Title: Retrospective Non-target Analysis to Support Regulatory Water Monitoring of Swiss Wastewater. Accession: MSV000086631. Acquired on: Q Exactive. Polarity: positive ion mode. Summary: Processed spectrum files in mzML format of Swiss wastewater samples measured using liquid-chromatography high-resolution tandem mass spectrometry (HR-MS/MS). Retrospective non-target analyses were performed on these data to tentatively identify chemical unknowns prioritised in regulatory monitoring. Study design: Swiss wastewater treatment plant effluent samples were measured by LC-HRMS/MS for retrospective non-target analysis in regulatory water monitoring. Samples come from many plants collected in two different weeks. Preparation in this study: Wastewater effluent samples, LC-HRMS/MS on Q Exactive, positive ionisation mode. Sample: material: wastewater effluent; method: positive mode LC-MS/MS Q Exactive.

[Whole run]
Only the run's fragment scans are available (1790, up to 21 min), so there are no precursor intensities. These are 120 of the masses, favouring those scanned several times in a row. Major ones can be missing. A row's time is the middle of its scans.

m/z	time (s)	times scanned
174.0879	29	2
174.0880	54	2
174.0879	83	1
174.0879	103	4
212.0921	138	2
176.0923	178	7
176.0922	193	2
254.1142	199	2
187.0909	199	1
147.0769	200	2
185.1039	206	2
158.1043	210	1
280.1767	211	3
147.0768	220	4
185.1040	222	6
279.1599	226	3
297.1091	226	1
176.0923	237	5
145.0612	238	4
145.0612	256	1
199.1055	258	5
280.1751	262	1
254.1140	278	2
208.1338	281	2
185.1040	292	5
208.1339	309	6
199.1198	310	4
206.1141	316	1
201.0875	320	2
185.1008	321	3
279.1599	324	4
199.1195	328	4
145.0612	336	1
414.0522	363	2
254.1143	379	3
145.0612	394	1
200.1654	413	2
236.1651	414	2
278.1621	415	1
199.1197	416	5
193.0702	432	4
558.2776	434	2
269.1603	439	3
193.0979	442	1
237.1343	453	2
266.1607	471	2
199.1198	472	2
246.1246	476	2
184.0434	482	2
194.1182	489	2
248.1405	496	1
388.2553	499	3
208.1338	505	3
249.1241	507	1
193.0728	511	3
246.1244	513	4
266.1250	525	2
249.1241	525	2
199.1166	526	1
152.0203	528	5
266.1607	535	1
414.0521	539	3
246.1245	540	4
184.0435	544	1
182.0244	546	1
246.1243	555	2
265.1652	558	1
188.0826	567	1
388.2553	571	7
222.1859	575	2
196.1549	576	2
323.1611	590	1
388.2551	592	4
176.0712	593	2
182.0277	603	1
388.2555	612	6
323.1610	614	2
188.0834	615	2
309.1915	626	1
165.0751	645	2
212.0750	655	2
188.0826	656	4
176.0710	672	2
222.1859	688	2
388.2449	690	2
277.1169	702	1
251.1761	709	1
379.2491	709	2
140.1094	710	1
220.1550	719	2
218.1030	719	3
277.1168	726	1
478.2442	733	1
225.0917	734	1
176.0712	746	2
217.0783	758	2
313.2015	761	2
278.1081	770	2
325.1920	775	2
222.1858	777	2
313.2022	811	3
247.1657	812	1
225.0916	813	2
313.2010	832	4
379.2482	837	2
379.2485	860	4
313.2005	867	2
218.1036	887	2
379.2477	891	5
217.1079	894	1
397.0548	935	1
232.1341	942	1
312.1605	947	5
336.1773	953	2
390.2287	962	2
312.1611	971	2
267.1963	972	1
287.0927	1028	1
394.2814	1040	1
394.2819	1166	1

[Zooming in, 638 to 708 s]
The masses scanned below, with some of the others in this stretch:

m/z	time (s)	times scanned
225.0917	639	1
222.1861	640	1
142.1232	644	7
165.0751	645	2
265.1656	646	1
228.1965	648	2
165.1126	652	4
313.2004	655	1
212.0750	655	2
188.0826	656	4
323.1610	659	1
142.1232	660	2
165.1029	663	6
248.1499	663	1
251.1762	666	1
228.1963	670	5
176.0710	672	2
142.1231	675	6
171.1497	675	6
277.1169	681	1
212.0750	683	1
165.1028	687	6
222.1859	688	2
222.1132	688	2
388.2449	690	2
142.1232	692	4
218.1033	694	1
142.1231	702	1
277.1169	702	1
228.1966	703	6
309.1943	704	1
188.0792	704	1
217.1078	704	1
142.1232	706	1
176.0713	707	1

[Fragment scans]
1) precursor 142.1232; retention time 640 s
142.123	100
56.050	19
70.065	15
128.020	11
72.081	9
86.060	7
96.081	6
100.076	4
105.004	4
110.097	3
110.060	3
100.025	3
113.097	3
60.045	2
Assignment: Composition C8H16NO+; not identified further. Estimated probability 1.00.
Fragment ions:
56.050 C3H6N+ (C5H10O lost)
60.045 C2H6NO+ (C6H10 lost)
70.065 C4H8N+ (C4H8O lost)
72.081 C4H10N+ (C4H6O lost)
86.060 C4H8NO+ (C4H8 lost)
96.081 C6H10N+ (C2H6O lost)
100.076 C5H10NO+ (C3H6 lost)
110.097 C7H12N+ (CH4O lost)
113.097 C7H13O+ (CH3N lost)
142.123 precursor

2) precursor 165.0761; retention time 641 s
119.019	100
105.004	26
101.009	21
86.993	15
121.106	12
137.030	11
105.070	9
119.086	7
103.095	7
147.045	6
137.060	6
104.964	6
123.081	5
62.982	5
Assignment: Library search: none. Formula: undetermined.

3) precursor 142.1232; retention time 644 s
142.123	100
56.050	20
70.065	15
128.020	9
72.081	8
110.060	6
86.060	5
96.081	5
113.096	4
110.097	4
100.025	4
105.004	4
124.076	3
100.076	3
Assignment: Composition C8H16NO+; not identified further. Estimated probability 1.00.
Fragment ions:
56.050 C3H6N+ (C5H10O lost)
70.065 C4H8N+ (C4H8O lost)
72.081 C4H10N+ (C4H6O lost)
86.060 C4H8NO+ (C4H8 lost)
96.081 C6H10N+ (C2H6O lost)
100.076 C5H10NO+ (C3H6 lost)
110.097 C7H12N+ (CH4O lost)
113.096 C7H13O+ (CH3N lost)
142.123 precursor

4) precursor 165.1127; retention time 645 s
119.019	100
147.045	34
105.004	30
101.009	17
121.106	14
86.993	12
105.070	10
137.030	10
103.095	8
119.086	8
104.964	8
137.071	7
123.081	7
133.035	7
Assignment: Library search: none. Formula: undetermined.

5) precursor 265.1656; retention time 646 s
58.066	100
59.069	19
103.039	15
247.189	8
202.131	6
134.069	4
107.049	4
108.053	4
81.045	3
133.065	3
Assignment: Best ion formula, uncertain: C12H25O6+. This scan alone may not settle the call. Some main peaks are unassigned, so the spectrum may be mixed.

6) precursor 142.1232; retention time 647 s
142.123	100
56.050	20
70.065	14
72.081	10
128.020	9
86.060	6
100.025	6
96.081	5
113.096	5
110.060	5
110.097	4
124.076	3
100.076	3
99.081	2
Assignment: Composition C8H16NO+; not identified further. Estimated probability 1.00.
Fragment ions:
56.050 C3H6N+ (C5H10O lost)
70.065 C4H8N+ (C4H8O lost)
72.081 C4H10N+ (C4H6O lost)
86.060 C4H8NO+ (C4H8 lost)
96.081 C6H10N+ (C2H6O lost)
99.081 C6H11O+ (C2H5N lost)
100.076 C5H10NO+ (C3H6 lost)
110.097 C7H12N+ (CH4O lost)
113.096 C7H13O+ (CH3N lost)
142.123 precursor

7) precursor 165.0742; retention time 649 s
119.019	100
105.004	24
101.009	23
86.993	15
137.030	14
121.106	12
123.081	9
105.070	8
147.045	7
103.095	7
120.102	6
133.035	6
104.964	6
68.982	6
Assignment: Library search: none. Formula: undetermined. Small ions: 105.070 C8H9+.

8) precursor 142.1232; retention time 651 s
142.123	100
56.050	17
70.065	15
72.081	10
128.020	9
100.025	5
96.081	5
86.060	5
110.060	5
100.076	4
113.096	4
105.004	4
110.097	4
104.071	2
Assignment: Composition C8H16NO+; not identified further. Estimated probability 1.00.
Fragment ions:
56.050 C3H6N+ (C5H10O lost)
70.065 C4H8N+ (C4H8O lost)
72.081 C4H10N+ (C4H6O lost)
86.060 C4H8NO+ (C4H8 lost)
96.081 C6H10N+ (C2H6O lost)
100.076 C5H10NO+ (C3H6 lost)
110.097 C7H12N+ (CH4O lost)
113.096 C7H13O+ (CH3N lost)
142.123 precursor

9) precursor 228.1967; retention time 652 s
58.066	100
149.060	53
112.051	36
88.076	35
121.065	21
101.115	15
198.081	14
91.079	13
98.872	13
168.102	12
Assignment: Best ion formula, uncertain: C13H26NO2+. Estimated probability 0.59.
Fragment ions:
58.066 C3H8N+ (C10H18O2 lost)
88.076 C4H10NO+ (C9H16O lost)
121.065 C8H9O+

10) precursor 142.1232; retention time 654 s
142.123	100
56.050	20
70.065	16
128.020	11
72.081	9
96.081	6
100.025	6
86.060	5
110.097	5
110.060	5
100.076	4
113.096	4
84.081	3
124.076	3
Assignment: Composition C8H16NO+; not identified further. Estimated probability 1.00.
Fragment ions:
56.050 C3H6N+ (C5H10O lost)
70.065 C4H8N+ (C4H8O lost)
72.081 C4H10N+ (C4H6O lost)
84.081 C5H10N+ (C3H6O lost)
86.060 C4H8NO+ (C4H8 lost)
96.081 C6H10N+ (C2H6O lost)
100.076 C5H10NO+ (C3H6 lost)
110.097 C7H12N+ (CH4O lost)
113.096 C7H13O+ (CH3N lost)
142.123 precursor

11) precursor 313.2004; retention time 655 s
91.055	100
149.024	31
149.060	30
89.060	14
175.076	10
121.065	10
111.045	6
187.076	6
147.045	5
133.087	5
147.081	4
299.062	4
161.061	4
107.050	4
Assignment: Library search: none. Formula: undetermined. Small ions: 121.065 C8H9O+, 111.045 C6H7O2+, 91.055 C7H7+, 89.060 C4H9O2+.

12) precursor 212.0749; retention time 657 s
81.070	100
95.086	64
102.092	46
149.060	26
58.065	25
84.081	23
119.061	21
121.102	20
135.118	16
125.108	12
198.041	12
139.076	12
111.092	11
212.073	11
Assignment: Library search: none. Formula candidates: C10H14NO2S+ 0.52. If right, neutral C10H13NO2S, [M+H]+. Assuming C10H14NO2S+: fragment formulas: 149.060 C9H9O2+, 139.076 C8H11O2+, 121.102 C9H13+, 95.086 C7H11+, 84.081 C5H10N+, 81.070 C6H9+, 58.065 C3H8N+.

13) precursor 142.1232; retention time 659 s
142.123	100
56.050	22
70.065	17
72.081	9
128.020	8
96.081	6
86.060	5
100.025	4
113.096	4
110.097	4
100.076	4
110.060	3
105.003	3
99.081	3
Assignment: Composition C8H16NO+; not identified further. Estimated probability 1.00.
Fragment ions:
56.050 C3H6N+ (C5H10O lost)
70.065 C4H8N+ (C4H8O lost)
72.081 C4H10N+ (C4H6O lost)
86.060 C4H8NO+ (C4H8 lost)
96.081 C6H10N+ (C2H6O lost)
99.081 C6H11O+ (C2H5N lost)
100.076 C5H10NO+ (C3H6 lost)
110.097 C7H12N+ (CH4O lost)
113.096 C7H13O+ (CH3N lost)
142.123 precursor

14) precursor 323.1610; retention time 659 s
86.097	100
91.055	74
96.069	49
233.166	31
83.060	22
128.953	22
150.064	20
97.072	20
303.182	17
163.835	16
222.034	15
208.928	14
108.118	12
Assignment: Ion C16H23N2O5+, likely [M+H]+ of C16H22N2O5; structure open. Estimated probability 0.75.
Fragment ions:
83.060 C4H7N2+
86.097 C5H12N+
91.055 C7H7+
233.166 C14H21N2O+ (C2H2O4 lost)

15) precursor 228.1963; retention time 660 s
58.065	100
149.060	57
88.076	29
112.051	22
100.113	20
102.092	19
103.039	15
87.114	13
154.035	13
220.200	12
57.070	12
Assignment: Composition C13H26NO2+; not identified further. Estimated probability 0.98.
Fragment ions:
57.070 C4H9+ (C9H17NO2 lost)
58.065 C3H8N+ (C10H18O2 lost)
88.076 C4H10NO+ (C9H16O lost)
100.113 C6H14N+ (C7H12O2 lost)
102.092 C5H12NO+ (C8H14O lost)

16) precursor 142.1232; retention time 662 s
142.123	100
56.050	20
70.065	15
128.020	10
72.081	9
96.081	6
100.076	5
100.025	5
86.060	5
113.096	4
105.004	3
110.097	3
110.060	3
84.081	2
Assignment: Composition C8H16NO+; not identified further. Estimated probability 1.00.
Fragment ions:
56.050 C3H6N+ (C5H10O lost)
70.065 C4H8N+ (C4H8O lost)
72.081 C4H10N+ (C4H6O lost)
84.081 C5H10N+ (C3H6O lost)
86.060 C4H8NO+ (C4H8 lost)
96.081 C6H10N+ (C2H6O lost)
100.076 C5H10NO+ (C3H6 lost)
110.097 C7H12N+ (CH4O lost)
113.096 C7H13O+ (CH3N lost)
142.123 precursor

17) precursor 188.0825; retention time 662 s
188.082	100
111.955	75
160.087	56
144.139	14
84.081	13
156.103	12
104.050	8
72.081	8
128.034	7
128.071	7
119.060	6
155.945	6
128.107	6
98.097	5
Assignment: Ion C10H10N3O+, likely [M+H]+ of C10H9N3O; structure open.

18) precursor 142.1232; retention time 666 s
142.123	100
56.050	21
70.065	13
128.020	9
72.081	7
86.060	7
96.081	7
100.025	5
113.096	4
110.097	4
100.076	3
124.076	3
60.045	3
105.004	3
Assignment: Composition C8H16NO+; not identified further. Estimated probability 1.00.
Fragment ions:
56.050 C3H6N+ (C5H10O lost)
60.045 C2H6NO+ (C6H10 lost)
70.065 C4H8N+ (C4H8O lost)
72.081 C4H10N+ (C4H6O lost)
86.060 C4H8NO+ (C4H8 lost)
96.081 C6H10N+ (C2H6O lost)
100.076 C5H10NO+ (C3H6 lost)
110.097 C7H12N+ (CH4O lost)
113.096 C7H13O+ (CH3N lost)
142.123 precursor

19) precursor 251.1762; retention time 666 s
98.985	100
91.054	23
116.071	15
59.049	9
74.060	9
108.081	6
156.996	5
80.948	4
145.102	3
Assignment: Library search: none. Formula: undetermined. Small ions: 116.071 C5H10NO2+, 108.081 C7H10N+, 91.054 C7H7+, 74.060 C3H8NO+, 59.049 C3H7O+.

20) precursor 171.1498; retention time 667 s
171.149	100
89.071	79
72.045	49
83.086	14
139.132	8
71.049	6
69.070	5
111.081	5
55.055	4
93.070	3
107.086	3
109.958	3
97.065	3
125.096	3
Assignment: [M+H]+ of C9H18N2O; best candidate, uncertain: 3-Cyclohexyl-1,1-dimethylurea, CN(C)C(=O)NC1CCCCC1. Estimated probability 0.64.
Chance of each structure for C9H18N2O [M+H]+:
0.64 3-Cyclohexyl-1,1-dimethylurea, CN(C)C(=O)NC1CCCCC1
0.36 not listed
Fragment ions:
55.055 C4H7+ (C5H12N2O lost)
69.070 C5H9+ (C4H10N2O lost)
71.049 C4H7O+ (C5H12N2 lost)
72.045 C3H6NO+ (C6H13N lost)
83.086 C6H11+ (C3H8N2O lost)
89.071 C3H9N2O+ (C6H10 lost)
93.070 C7H9+
111.081 C7H11O+ (C2H8N2 lost)
171.149 precursor

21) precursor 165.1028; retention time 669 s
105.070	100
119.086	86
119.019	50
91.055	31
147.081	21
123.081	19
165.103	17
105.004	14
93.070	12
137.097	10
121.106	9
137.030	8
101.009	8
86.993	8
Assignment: Composition C9H13N2O+; not identified further.

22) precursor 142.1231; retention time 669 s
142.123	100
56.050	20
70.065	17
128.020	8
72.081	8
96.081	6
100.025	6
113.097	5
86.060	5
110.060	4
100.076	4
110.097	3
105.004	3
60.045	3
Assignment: Composition C8H16NO+; not identified further. Estimated probability 1.00.
Fragment ions:
56.050 C3H6N+ (C5H10O lost)
60.045 C2H6NO+ (C6H10 lost)
70.065 C4H8N+ (C4H8O lost)
72.081 C4H10N+ (C4H6O lost)
86.060 C4H8NO+ (C4H8 lost)
96.081 C6H10N+ (C2H6O lost)
100.076 C5H10NO+ (C3H6 lost)
110.097 C7H12N+ (CH4O lost)
113.097 C7H13O+ (CH3N lost)
142.123 precursor

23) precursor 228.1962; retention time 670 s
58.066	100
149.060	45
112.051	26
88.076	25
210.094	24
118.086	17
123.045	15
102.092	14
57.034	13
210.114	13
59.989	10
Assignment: Composition C13H26NO2+; not identified further. Estimated probability 0.98.
Fragment ions:
57.034 C3H5O+ (C10H21NO lost)
58.066 C3H8N+ (C10H18O2 lost)
88.076 C4H10NO+ (C9H16O lost)
102.092 C5H12NO+ (C8H14O lost)
118.086 C5H12NO2+ (C8H14 lost)

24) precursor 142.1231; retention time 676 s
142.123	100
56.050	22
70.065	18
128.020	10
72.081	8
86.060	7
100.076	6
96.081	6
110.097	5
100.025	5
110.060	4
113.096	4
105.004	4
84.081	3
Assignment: Composition C8H16NO+; not identified further. Estimated probability 1.00.
Fragment ions:
56.050 C3H6N+ (C5H10O lost)
70.065 C4H8N+ (C4H8O lost)
72.081 C4H10N+ (C4H6O lost)
84.081 C5H10N+ (C3H6O lost)
86.060 C4H8NO+ (C4H8 lost)
96.081 C6H10N+ (C2H6O lost)
100.076 C5H10NO+ (C3H6 lost)
110.097 C7H12N+ (CH4O lost)
113.096 C7H13O+ (CH3N lost)
142.123 precursor

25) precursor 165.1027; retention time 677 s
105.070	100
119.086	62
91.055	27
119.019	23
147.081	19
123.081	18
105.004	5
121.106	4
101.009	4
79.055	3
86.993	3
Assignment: Composition C9H13N2O+; not identified further. Estimated probability 0.98. Likely class: Benzene and substituted derivatives.
Fragment ions:
91.055 C7H7+ (C2H6N2O lost)
105.070 C8H9+ (CH4N2O lost)
123.081 C8H11O+ (CH2N2 lost)

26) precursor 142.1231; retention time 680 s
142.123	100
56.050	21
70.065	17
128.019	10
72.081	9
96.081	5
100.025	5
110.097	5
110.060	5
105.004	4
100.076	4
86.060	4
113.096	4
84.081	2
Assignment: Composition C8H16NO+; not identified further. Estimated probability 1.00.
Fragment ions:
56.050 C3H6N+ (C5H10O lost)
70.065 C4H8N+ (C4H8O lost)
72.081 C4H10N+ (C4H6O lost)
84.081 C5H10N+ (C3H6O lost)
86.060 C4H8NO+ (C4H8 lost)
96.081 C6H10N+ (C2H6O lost)
100.076 C5H10NO+ (C3H6 lost)
110.097 C7H12N+ (CH4O lost)
113.096 C7H13O+ (CH3N lost)
142.123 precursor

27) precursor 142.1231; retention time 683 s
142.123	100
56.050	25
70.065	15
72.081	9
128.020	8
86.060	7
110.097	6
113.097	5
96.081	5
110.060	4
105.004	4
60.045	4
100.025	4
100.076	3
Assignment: Composition C8H16NO+; not identified further. Estimated probability 1.00.
Fragment ions:
56.050 C3H6N+ (C5H10O lost)
60.045 C2H6NO+ (C6H10 lost)
70.065 C4H8N+ (C4H8O lost)
72.081 C4H10N+ (C4H6O lost)
86.060 C4H8NO+ (C4H8 lost)
96.081 C6H10N+ (C2H6O lost)
100.076 C5H10NO+ (C3H6 lost)
110.097 C7H12N+ (CH4O lost)
113.097 C7H13O+ (CH3N lost)
142.123 precursor

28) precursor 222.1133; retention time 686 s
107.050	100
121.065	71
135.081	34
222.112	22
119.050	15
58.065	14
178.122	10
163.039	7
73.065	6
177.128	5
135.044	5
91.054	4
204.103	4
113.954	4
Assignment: Ion C12H16NO3+, likely [M+H]+ of C12H15NO3; structure open. Estimated probability 0.77.
Fragment ions:
58.065 C3H8N+ (C9H8O3 lost)
73.065 C4H9O+ (C8H7NO2 lost)
91.054 C7H7+ (C5H9NO3 lost)
107.050 C7H7O+ (C5H9NO2 lost)
119.050 C8H7O+ (C4H9NO2 lost)
121.065 C8H9O+ (C4H7NO2 lost)
135.044 C8H7O2+ (C4H9NO lost)
135.081 C9H11O+ (C3H5NO2 lost)
163.039 C9H7O3+ (C3H9N lost)
178.122 C11H16NO+ (CO2 lost)
204.103 C12H14NO2+ (H2O lost)
222.112 precursor

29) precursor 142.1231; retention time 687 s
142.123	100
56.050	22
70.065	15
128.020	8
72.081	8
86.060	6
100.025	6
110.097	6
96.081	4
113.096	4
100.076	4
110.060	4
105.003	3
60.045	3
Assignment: Composition C8H16NO+; not identified further. Estimated probability 1.00.
Fragment ions:
56.050 C3H6N+ (C5H10O lost)
60.045 C2H6NO+ (C6H10 lost)
70.065 C4H8N+ (C4H8O lost)
72.081 C4H10N+ (C4H6O lost)
86.060 C4H8NO+ (C4H8 lost)
96.081 C6H10N+ (C2H6O lost)
100.076 C5H10NO+ (C3H6 lost)
110.097 C7H12N+ (CH4O lost)
113.096 C7H13O+ (CH3N lost)
142.123 precursor

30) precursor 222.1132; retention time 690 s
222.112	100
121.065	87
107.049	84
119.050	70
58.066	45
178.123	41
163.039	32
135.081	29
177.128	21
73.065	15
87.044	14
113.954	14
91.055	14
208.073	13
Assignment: Ion C12H16NO3+, likely [M+H]+ of C12H15NO3; structure open. Estimated probability 0.75.
Fragment ions:
58.066 C3H8N+ (C9H8O3 lost)
73.065 C4H9O+ (C8H7NO2 lost)
87.044 C4H7O2+ (C8H9NO lost)
91.055 C7H7+ (C5H9NO3 lost)
107.049 C7H7O+ (C5H9NO2 lost)
119.050 C8H7O+ (C4H9NO2 lost)
121.065 C8H9O+ (C4H7NO2 lost)
135.081 C9H11O+ (C3H5NO2 lost)
163.039 C9H7O3+ (C3H9N lost)
178.123 C11H16NO+ (CO2 lost)
222.112 precursor

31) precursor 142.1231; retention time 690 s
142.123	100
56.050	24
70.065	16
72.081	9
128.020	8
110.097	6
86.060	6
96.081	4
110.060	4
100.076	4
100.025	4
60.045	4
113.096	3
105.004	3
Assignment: Composition C8H16NO+; not identified further. Estimated probability 1.00.
Fragment ions:
56.050 C3H6N+ (C5H10O lost)
60.045 C2H6NO+ (C6H10 lost)
70.065 C4H8N+ (C4H8O lost)
72.081 C4H10N+ (C4H6O lost)
86.060 C4H8NO+ (C4H8 lost)
96.081 C6H10N+ (C2H6O lost)
100.076 C5H10NO+ (C3H6 lost)
110.097 C7H12N+ (CH4O lost)
113.096 C7H13O+ (CH3N lost)
142.123 precursor

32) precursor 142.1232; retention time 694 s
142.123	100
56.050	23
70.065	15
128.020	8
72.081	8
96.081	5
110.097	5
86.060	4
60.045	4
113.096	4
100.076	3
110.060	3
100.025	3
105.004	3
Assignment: Composition C8H16NO+; not identified further. Estimated probability 1.00.
Fragment ions:
56.050 C3H6N+ (C5H10O lost)
60.045 C2H6NO+ (C6H10 lost)
70.065 C4H8N+ (C4H8O lost)
72.081 C4H10N+ (C4H6O lost)
86.060 C4H8NO+ (C4H8 lost)
96.081 C6H10N+ (C2H6O lost)
100.076 C5H10NO+ (C3H6 lost)
110.097 C7H12N+ (CH4O lost)
113.096 C7H13O+ (CH3N lost)
142.123 precursor

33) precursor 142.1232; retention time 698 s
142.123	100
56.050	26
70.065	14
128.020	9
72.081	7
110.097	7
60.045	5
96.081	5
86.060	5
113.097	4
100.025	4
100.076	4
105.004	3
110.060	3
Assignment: Composition C8H16NO+; not identified further. Estimated probability 1.00.
Fragment ions:
56.050 C3H6N+ (C5H10O lost)
60.045 C2H6NO+ (C6H10 lost)
70.065 C4H8N+ (C4H8O lost)
72.081 C4H10N+ (C4H6O lost)
86.060 C4H8NO+ (C4H8 lost)
96.081 C6H10N+ (C2H6O lost)
100.076 C5H10NO+ (C3H6 lost)
110.097 C7H12N+ (CH4O lost)
113.097 C7H13O+ (CH3N lost)
142.123 precursor

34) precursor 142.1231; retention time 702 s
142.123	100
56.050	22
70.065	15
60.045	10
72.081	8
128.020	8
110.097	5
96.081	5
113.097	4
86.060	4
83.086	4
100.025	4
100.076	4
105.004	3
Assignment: Composition C8H16NO+; not identified further. Estimated probability 1.00.
Fragment ions:
56.050 C3H6N+ (C5H10O lost)
60.045 C2H6NO+ (C6H10 lost)
70.065 C4H8N+ (C4H8O lost)
72.081 C4H10N+ (C4H6O lost)
83.086 C6H11+ (C2H5NO lost)
86.060 C4H8NO+ (C4H8 lost)
96.081 C6H10N+ (C2H6O lost)
100.076 C5H10NO+ (C3H6 lost)
110.097 C7H12N+ (CH4O lost)
113.097 C7H13O+ (CH3N lost)
142.123 precursor

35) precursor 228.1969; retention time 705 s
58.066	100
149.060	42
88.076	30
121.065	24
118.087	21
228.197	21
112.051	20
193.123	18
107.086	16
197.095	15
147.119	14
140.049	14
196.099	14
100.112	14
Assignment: Composition C13H26NO2+; not identified further. Estimated probability 0.98.
Fragment ions:
58.066 C3H8N+ (C10H18O2 lost)
88.076 C4H10NO+ (C9H16O lost)
100.112 C6H14N+ (C7H12O2 lost)
107.086 C8H11+
118.087 C5H12NO2+ (C8H14 lost)
121.065 C8H9O+
228.197 precursor

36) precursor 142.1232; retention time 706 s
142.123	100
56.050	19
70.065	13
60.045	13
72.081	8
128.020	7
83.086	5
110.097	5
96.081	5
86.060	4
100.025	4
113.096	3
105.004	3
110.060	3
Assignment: Composition C8H16NO+; not identified further. Estimated probability 1.00.
Fragment ions:
56.050 C3H6N+ (C5H10O lost)
60.045 C2H6NO+ (C6H10 lost)
70.065 C4H8N+ (C4H8O lost)
72.081 C4H10N+ (C4H6O lost)
83.086 C6H11+ (C2H5NO lost)
86.060 C4H8NO+ (C4H8 lost)
96.081 C6H10N+ (C2H6O lost)
110.097 C7H12N+ (CH4O lost)
113.096 C7H13O+ (CH3N lost)
142.123 precursor

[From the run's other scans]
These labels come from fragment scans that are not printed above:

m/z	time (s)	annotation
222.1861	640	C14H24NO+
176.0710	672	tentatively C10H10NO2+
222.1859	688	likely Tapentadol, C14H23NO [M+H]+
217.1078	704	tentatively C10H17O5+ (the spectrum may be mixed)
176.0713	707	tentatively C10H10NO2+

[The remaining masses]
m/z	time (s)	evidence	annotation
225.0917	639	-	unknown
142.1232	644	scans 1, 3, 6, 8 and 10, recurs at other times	C8H16NO+ (perhaps background, or a peak's tail)
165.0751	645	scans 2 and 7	unknown
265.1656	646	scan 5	tentatively C12H25O6+ (the spectrum may be mixed)
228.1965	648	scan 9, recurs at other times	tentatively C13H26NO2+ (perhaps background, or a peak's tail)
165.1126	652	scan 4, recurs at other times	unknown (perhaps background, or a peak's tail)
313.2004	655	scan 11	unknown
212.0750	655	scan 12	unknown
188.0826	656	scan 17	probably C10H9N3O [M+H]+
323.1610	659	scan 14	probably C16H22N2O5 [M+H]+
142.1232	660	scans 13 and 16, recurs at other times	C8H16NO+ (perhaps background, or a peak's tail)
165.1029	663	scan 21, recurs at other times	probably C9H13N2O+ (perhaps background, or a peak's tail)
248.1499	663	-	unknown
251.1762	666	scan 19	unknown
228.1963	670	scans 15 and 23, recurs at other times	C13H26NO2+ (perhaps background, or a peak's tail)
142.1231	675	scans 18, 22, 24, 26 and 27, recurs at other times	C8H16NO+ (perhaps background, or a peak's tail)
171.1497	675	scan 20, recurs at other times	tentatively 3-Cyclohexyl-1,1-dimethylurea, C9H18N2O [M+H]+ (perhaps background, or a peak's tail)
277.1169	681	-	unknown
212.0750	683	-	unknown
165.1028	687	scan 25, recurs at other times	C9H13N2O+ (perhaps background, or a peak's tail)
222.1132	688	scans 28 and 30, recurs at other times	probably C12H15NO3 [M+H]+ (perhaps background, or a peak's tail)
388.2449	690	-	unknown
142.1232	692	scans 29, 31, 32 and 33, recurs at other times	C8H16NO+ (perhaps background, or a peak's tail)
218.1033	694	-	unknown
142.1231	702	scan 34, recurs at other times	C8H16NO+ (perhaps background, or a peak's tail)
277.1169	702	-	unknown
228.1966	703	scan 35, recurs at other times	C13H26NO2+ (perhaps background, or a peak's tail)
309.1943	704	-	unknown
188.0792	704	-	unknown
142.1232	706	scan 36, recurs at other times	C8H16NO+ (perhaps background, or a peak's tail)